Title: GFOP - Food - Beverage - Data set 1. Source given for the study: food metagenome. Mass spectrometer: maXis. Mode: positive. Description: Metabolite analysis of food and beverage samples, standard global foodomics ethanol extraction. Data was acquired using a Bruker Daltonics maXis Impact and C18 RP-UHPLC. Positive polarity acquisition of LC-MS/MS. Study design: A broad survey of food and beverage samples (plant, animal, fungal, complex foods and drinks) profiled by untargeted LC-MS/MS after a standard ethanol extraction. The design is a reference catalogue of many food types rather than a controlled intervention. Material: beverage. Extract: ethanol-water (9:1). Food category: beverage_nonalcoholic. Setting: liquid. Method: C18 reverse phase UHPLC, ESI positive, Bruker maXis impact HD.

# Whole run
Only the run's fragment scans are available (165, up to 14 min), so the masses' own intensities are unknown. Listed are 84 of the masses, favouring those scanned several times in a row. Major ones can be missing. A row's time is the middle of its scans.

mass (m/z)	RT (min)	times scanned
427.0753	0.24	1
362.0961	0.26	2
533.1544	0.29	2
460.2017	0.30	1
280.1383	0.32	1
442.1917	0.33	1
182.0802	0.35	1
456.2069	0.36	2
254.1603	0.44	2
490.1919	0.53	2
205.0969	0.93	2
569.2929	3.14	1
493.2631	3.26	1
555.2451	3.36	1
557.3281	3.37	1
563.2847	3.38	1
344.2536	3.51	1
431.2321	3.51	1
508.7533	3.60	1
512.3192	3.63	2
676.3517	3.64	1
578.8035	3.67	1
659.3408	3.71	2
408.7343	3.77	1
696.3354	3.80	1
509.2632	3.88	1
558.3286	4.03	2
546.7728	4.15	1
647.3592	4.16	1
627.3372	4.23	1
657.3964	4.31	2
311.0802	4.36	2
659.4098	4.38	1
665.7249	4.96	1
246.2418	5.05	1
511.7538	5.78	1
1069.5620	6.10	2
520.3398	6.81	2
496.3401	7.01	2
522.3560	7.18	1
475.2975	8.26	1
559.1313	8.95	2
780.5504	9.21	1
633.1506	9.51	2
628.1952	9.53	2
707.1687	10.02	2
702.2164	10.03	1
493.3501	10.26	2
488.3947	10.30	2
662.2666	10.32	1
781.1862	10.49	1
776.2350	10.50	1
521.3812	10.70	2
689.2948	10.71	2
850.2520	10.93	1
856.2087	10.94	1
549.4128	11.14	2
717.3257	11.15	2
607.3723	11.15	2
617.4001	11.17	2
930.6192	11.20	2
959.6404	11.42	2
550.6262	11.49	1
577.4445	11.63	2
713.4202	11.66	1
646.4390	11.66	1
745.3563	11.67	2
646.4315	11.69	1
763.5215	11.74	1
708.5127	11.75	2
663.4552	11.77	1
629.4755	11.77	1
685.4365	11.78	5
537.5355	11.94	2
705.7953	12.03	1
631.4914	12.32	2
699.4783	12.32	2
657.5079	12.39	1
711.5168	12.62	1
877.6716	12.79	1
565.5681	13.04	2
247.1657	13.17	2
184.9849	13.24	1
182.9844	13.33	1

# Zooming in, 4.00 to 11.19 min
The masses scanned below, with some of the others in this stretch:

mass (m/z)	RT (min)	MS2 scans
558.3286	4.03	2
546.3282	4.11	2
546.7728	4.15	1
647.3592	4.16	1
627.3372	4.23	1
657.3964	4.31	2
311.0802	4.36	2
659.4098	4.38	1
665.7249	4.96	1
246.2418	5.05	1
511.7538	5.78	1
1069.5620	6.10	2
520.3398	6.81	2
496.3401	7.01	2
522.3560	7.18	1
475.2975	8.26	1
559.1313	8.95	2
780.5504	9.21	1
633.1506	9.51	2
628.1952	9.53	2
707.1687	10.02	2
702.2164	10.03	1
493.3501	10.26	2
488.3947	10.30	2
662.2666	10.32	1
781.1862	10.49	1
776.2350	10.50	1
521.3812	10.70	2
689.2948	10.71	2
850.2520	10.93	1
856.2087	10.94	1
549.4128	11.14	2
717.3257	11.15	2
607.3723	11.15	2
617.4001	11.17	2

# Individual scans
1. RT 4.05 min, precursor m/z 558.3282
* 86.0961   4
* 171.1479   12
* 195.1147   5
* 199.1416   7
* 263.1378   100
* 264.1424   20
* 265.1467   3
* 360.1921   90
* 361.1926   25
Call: Likely CC(C)C(N)C(=O)NC(C(=O)N1CCCC1C(=O)N1CCCC1C(=O)NC(Cc1ccccc1)C(=O)O)C(C)C or a close isomer (C29H43N5O6, [M+H]+). Class: Polypeptides.
Annotated peaks: 171.1479 C9H19N2O+; 263.1378 C14H19N2O3+

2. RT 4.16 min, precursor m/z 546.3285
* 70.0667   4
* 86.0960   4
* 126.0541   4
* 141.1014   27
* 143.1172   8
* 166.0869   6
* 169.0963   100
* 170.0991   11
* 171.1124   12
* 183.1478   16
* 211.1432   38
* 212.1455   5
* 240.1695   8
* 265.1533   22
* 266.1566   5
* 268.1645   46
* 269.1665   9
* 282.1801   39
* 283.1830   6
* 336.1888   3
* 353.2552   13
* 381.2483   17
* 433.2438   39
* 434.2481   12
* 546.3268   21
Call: [M+H]+ of C28H43N5O6; a weak lead is CCC(C)C(N)C(=O)N1CCCC1C(=O)NC(C)C(=O)NC(C(=O)NC(Cc1ccccc1)C(=O)O)C(C)C or something close to it. Class: Polypeptides.
Annotated peaks: 86.0960 C5H12N+; 141.1014 C7H13N2O+; 143.1172 C7H15N2O+; 169.0963 C8H13N2O2+; 171.1124 C8H15N2O2+; 183.1478 C10H19N2O+; 211.1432 C11H19N2O2+; 240.1695 C12H22N3O2+; 265.1533 C14H21N2O3+; 268.1645 C13H22N3O3+; 282.1801 C14H24N3O3+; 381.2483 C19H33N4O4+; 433.2438 C22H33N4O5+; 546.3268 precursor
Structure candidates for C28H43N5O6 [M+H]+, most likely first: CCC(C)C(N)C(=O)N1CCCC1C(=O)NC(C)C(=O)NC(C(=O)NC(Cc1ccccc1)C(=O)O)C(C)C: 0.41; CC(C)CC(N)C(=O)N1CCCC1C(=O)NC(C)C(=O)NC(C(=O)NC(Cc1ccccc1)C(=O)O)C(C)C (in silico): 0.04; other: 0.55

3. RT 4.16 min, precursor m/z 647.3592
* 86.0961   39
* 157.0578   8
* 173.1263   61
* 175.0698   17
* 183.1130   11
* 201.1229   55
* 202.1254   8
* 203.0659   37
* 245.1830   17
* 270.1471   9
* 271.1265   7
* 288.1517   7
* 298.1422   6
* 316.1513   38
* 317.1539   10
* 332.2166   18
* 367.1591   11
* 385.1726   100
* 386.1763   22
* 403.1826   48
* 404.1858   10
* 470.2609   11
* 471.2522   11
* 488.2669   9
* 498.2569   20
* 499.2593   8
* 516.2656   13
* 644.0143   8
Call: [M+H]+ of C28H50N6O11; a weak lead is CCC(C)C(NC(=O)C(CC(=O)O)NC(=O)C(N)CO)C(=O)NC(CO)C(=O)NC(CC(C)C)C(=O)NC(CC(C)C)C(=O)O or something close to it.
Annotated peaks: 86.0961 C5H12N+; 175.0698 C6H11N2O4+; 183.1130 C9H15N2O2+; 201.1229 C9H17N2O3+; 270.1471 C17H20NO2+; 288.1517 C7H22N5O7+; 298.1422 C18H20NO3+; 332.2166 C15H30N3O5+

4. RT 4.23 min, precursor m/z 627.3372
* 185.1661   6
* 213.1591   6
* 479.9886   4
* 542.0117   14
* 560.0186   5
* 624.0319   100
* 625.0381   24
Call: Ion C30H52NaO12+, likely [M+Na]+ of C30H52O12; structure open. Much of the strong signal is not assigned to this ion.

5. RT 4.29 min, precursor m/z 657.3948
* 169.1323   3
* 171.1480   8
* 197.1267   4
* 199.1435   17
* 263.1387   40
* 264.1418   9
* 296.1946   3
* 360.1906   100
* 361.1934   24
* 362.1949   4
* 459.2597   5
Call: Likely CC(C)C(N)C(=O)NC(C(=O)NC(C(=O)N1CCCC1C(=O)N1CCCC1C(=O)NC(Cc1ccccc1)C(=O)O)C(C)C)C(C)C or a close isomer (C34H52N6O7, [M+H]+). Class: Polypeptides.
Annotated peaks: 171.1480 C9H19N2O+; 197.1267 C10H17N2O2+; 199.1435 C10H19N2O2+; 263.1387 C14H19N2O3+; 360.1906 C19H26N3O4+; 459.2597 C24H35N4O5+

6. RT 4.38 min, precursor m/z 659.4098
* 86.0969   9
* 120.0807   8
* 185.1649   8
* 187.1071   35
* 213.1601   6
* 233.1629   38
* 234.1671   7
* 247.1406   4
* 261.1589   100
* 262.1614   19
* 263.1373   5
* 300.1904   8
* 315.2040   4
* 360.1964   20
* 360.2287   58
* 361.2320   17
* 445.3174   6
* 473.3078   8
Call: Ion C34H55N6O7+, likely [M+H]+ of C34H54N6O7; structure open. Class: Polypeptides.
Annotated peaks: 86.0969 C5H12N+; 120.0807 C8H10N+; 185.1649 C10H21N2O+; 187.1071 C8H15N2O3+; 213.1601 C11H21N2O2+; 233.1629 C14H21N2O+; 261.1589 C15H21N2O2+; 263.1373 C14H19N2O3+; 300.1904 C14H26N3O4+; 360.1964 C24H26NO2+

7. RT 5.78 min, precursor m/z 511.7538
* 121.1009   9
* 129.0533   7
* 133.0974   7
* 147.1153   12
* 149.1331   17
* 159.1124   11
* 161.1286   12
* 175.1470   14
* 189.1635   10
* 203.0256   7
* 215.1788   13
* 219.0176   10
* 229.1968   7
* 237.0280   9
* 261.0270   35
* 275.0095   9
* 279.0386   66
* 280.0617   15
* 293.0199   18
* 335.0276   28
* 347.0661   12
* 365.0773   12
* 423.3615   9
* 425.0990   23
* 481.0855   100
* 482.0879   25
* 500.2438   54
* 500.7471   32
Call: Fragments with one fitting formula: 121.1009 C9H13+. No confident formula. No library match.

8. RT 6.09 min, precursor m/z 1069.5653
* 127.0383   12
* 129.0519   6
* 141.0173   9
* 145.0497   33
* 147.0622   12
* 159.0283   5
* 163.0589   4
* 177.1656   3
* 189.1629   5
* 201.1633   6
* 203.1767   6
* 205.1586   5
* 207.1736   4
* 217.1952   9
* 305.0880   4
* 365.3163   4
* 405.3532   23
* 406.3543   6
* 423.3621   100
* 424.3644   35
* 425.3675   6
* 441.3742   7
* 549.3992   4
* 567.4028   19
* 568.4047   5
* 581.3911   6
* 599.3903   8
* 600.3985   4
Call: Likely Soyasaponin bg, CC1=C(O)C(=O)CC(OC2CC(C)(C)CC3C4=CCC5C6(C)CCC(OC7OC(C(=O)O)C(O)C(O)C7OC7OC(CO)C(O)C(O)C7OC7OC(C)C(O)C(O)C7O)C(C)(CO)C6CCC5(C)C4(C)CCC23C)O1 or a close isomer (C54H84O21, [M+H]+).
Annotated peaks: 127.0383 C6H7O3+; 141.0173 C6H5O4+; 145.0497 C6H9O4+; 159.0283 C6H7O5+; 189.1629 C14H21+; 201.1633 C15H21+; 205.1586 C14H21O+; 217.1952 C16H25+; 405.3532 C23H49O5+; 423.3621 C30H47O+; 599.3903 C36H55O7+

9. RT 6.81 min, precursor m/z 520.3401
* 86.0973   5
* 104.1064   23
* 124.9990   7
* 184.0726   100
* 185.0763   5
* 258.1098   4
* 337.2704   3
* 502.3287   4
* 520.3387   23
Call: lysophosphatidylcholine; LPC 18:2; C26H50NO7P; [M+H]+.
Annotated peaks: 104.1064 C5H14NO+; 124.9990 C2H6O4P+; 184.0726 C5H15NO4P+; 520.3387 precursor

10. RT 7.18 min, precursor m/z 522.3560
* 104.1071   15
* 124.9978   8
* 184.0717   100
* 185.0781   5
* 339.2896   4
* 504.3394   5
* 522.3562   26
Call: Level 3: LPC 18:1 | C26H52NO7P | [M+H]+.
Annotated peaks: 104.1071 C5H14NO+; 184.0717 C5H15NO4P+; 339.2896 C21H39O3+; 522.3562 precursor

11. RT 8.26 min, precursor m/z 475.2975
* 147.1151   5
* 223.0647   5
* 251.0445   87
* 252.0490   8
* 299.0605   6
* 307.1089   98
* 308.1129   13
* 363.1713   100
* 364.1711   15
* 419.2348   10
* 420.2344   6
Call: Ion C28H44O4P+, likely [M+H]+ of C28H43O4P; structure open. Class: Organic phosphoric acids and derivatives.
Annotated peaks: 251.0445 C12H12O4P+; 307.1089 C16H20O4P+; 363.1713 C20H28O4P+; 419.2348 C24H36O4P+ (loss of C4H8)

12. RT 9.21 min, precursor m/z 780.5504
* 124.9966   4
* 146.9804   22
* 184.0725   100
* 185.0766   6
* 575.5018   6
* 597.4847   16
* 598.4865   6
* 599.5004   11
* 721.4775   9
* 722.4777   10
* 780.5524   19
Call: Tentative composition C42H80NNaO8P+. Class: Glycerophospholipids.
Annotated peaks: 146.9804 C2H5NaO4P+; 721.4775 C39H71NaO8P+ (loss of C3H9N); 780.5524 precursor

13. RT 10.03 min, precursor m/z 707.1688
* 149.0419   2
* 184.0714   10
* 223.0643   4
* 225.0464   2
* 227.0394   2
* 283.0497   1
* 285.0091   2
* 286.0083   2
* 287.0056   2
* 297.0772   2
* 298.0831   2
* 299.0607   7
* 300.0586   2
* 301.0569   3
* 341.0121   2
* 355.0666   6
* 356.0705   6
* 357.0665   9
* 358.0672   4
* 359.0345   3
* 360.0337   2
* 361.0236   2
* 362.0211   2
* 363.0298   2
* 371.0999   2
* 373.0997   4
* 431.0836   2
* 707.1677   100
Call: Reads as siloxane background ion. This scan alone may not settle the call.

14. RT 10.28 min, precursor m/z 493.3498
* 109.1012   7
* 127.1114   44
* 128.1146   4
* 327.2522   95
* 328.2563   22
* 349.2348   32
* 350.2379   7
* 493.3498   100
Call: Tentative composition C27H50NaO6+.
Annotated peaks: 109.1012 C8H13+; 127.1114 C8H15O+; 327.2522 C19H35O4+; 349.2348 C19H34NaO4+; 493.3498 precursor

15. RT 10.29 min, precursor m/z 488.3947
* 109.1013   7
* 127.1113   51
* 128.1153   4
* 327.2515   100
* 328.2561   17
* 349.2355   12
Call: Tentative composition C27H54NO6+.
Annotated peaks: 109.1013 C8H13+; 127.1113 C8H15O+; 327.2515 C19H35O4+

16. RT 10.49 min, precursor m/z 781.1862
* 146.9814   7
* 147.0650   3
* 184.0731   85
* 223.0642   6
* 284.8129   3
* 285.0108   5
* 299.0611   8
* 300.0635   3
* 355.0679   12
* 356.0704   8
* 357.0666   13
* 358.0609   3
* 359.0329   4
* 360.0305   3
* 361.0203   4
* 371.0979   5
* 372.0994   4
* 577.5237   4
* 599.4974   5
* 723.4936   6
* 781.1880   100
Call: Reads as siloxane background ion. This scan alone may not settle the call.

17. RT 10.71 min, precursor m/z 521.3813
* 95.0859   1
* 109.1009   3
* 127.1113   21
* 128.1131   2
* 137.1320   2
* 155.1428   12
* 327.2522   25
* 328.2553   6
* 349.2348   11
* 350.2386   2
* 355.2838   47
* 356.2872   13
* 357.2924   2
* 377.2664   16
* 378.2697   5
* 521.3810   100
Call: Tentative composition C29H54NaO6+.
Annotated peaks: 109.1009 C8H13+; 127.1113 C8H15O+; 155.1428 C10H19O+; 327.2522 C19H35O4+; 349.2348 C19H34NaO4+; 355.2838 C21H39O4+; 377.2664 C21H38NaO4+; 521.3810 precursor

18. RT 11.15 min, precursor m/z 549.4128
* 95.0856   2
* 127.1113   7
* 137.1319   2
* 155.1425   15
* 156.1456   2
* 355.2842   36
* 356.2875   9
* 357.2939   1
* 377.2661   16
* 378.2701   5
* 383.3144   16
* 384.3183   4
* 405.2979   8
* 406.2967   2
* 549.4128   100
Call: Ion C31H58NaO6+, likely [M+Na]+ of C31H58O6; structure open. Class: Glycerolipids.
Annotated peaks: 95.0856 C7H11+; 127.1113 C8H15O+; 137.1319 C10H17+; 155.1425 C10H19O+; 355.2842 C21H39O4+; 377.2661 C21H38NaO4+; 383.3144 C23H43O4+; 405.2979 C23H42NaO4+; 549.4128 precursor

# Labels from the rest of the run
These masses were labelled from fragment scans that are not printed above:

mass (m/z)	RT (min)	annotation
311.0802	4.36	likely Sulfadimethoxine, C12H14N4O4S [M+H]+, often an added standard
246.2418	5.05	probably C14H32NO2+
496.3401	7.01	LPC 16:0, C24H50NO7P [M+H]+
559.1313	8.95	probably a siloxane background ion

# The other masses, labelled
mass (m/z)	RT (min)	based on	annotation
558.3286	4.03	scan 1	likely CC(C)C(N)C(=O)NC(C(=O)N1CCCC1C(=O)N1CCCC1C(=O)NC(Cc1ccccc1)C(=O)O)C(C)C or an isomer, C29H43N5O6 [M+H]+
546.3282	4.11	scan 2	tentatively CCC(C)C(N)C(=O)N1CCCC1C(=O)NC(C)C(=O)NC(C(=O)NC(Cc1ccccc1)C(=O)O)C(C)C or an isomer, C28H43N5O6 [M+H]+
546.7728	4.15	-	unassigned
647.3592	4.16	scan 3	tentatively CCC(C)C(NC(=O)C(CC(=O)O)NC(=O)C(N)CO)C(=O)NC(CO)C(=O)NC(CC(C)C)C(=O)NC(CC(C)C)C(=O)O or an isomer, C28H50N6O11 [M+H]+
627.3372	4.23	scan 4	probably C30H52O12 [M+Na]+ (the spectrum may be mixed)
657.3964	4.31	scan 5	likely CC(C)C(N)C(=O)NC(C(=O)NC(C(=O)N1CCCC1C(=O)N1CCCC1C(=O)NC(Cc1ccccc1)C(=O)O)C(C)C)C(C)C or an isomer, C34H52N6O7 [M+H]+
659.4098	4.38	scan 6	probably C34H54N6O7 [M+H]+
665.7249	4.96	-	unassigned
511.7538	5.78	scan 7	unassigned
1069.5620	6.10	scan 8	likely Soyasaponin bg or an isomer, C54H84O21 [M+H]+
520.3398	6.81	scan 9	LPC 18:2, C26H50NO7P [M+H]+
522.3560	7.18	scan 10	LPC 18:1, C26H52NO7P [M+H]+
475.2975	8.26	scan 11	probably C28H43O4P [M+H]+
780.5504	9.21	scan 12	tentatively C42H80NNaO8P+
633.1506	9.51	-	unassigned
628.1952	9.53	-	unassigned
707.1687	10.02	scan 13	probably a siloxane background ion
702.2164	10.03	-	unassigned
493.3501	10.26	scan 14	tentatively C27H50NaO6+
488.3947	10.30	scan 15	tentatively C27H54NO6+
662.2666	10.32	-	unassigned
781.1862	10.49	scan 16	probably a siloxane background ion
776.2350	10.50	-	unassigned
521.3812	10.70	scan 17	tentatively C29H54NaO6+
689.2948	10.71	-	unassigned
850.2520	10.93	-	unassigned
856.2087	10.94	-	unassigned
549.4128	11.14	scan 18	probably C31H58O6 [M+Na]+
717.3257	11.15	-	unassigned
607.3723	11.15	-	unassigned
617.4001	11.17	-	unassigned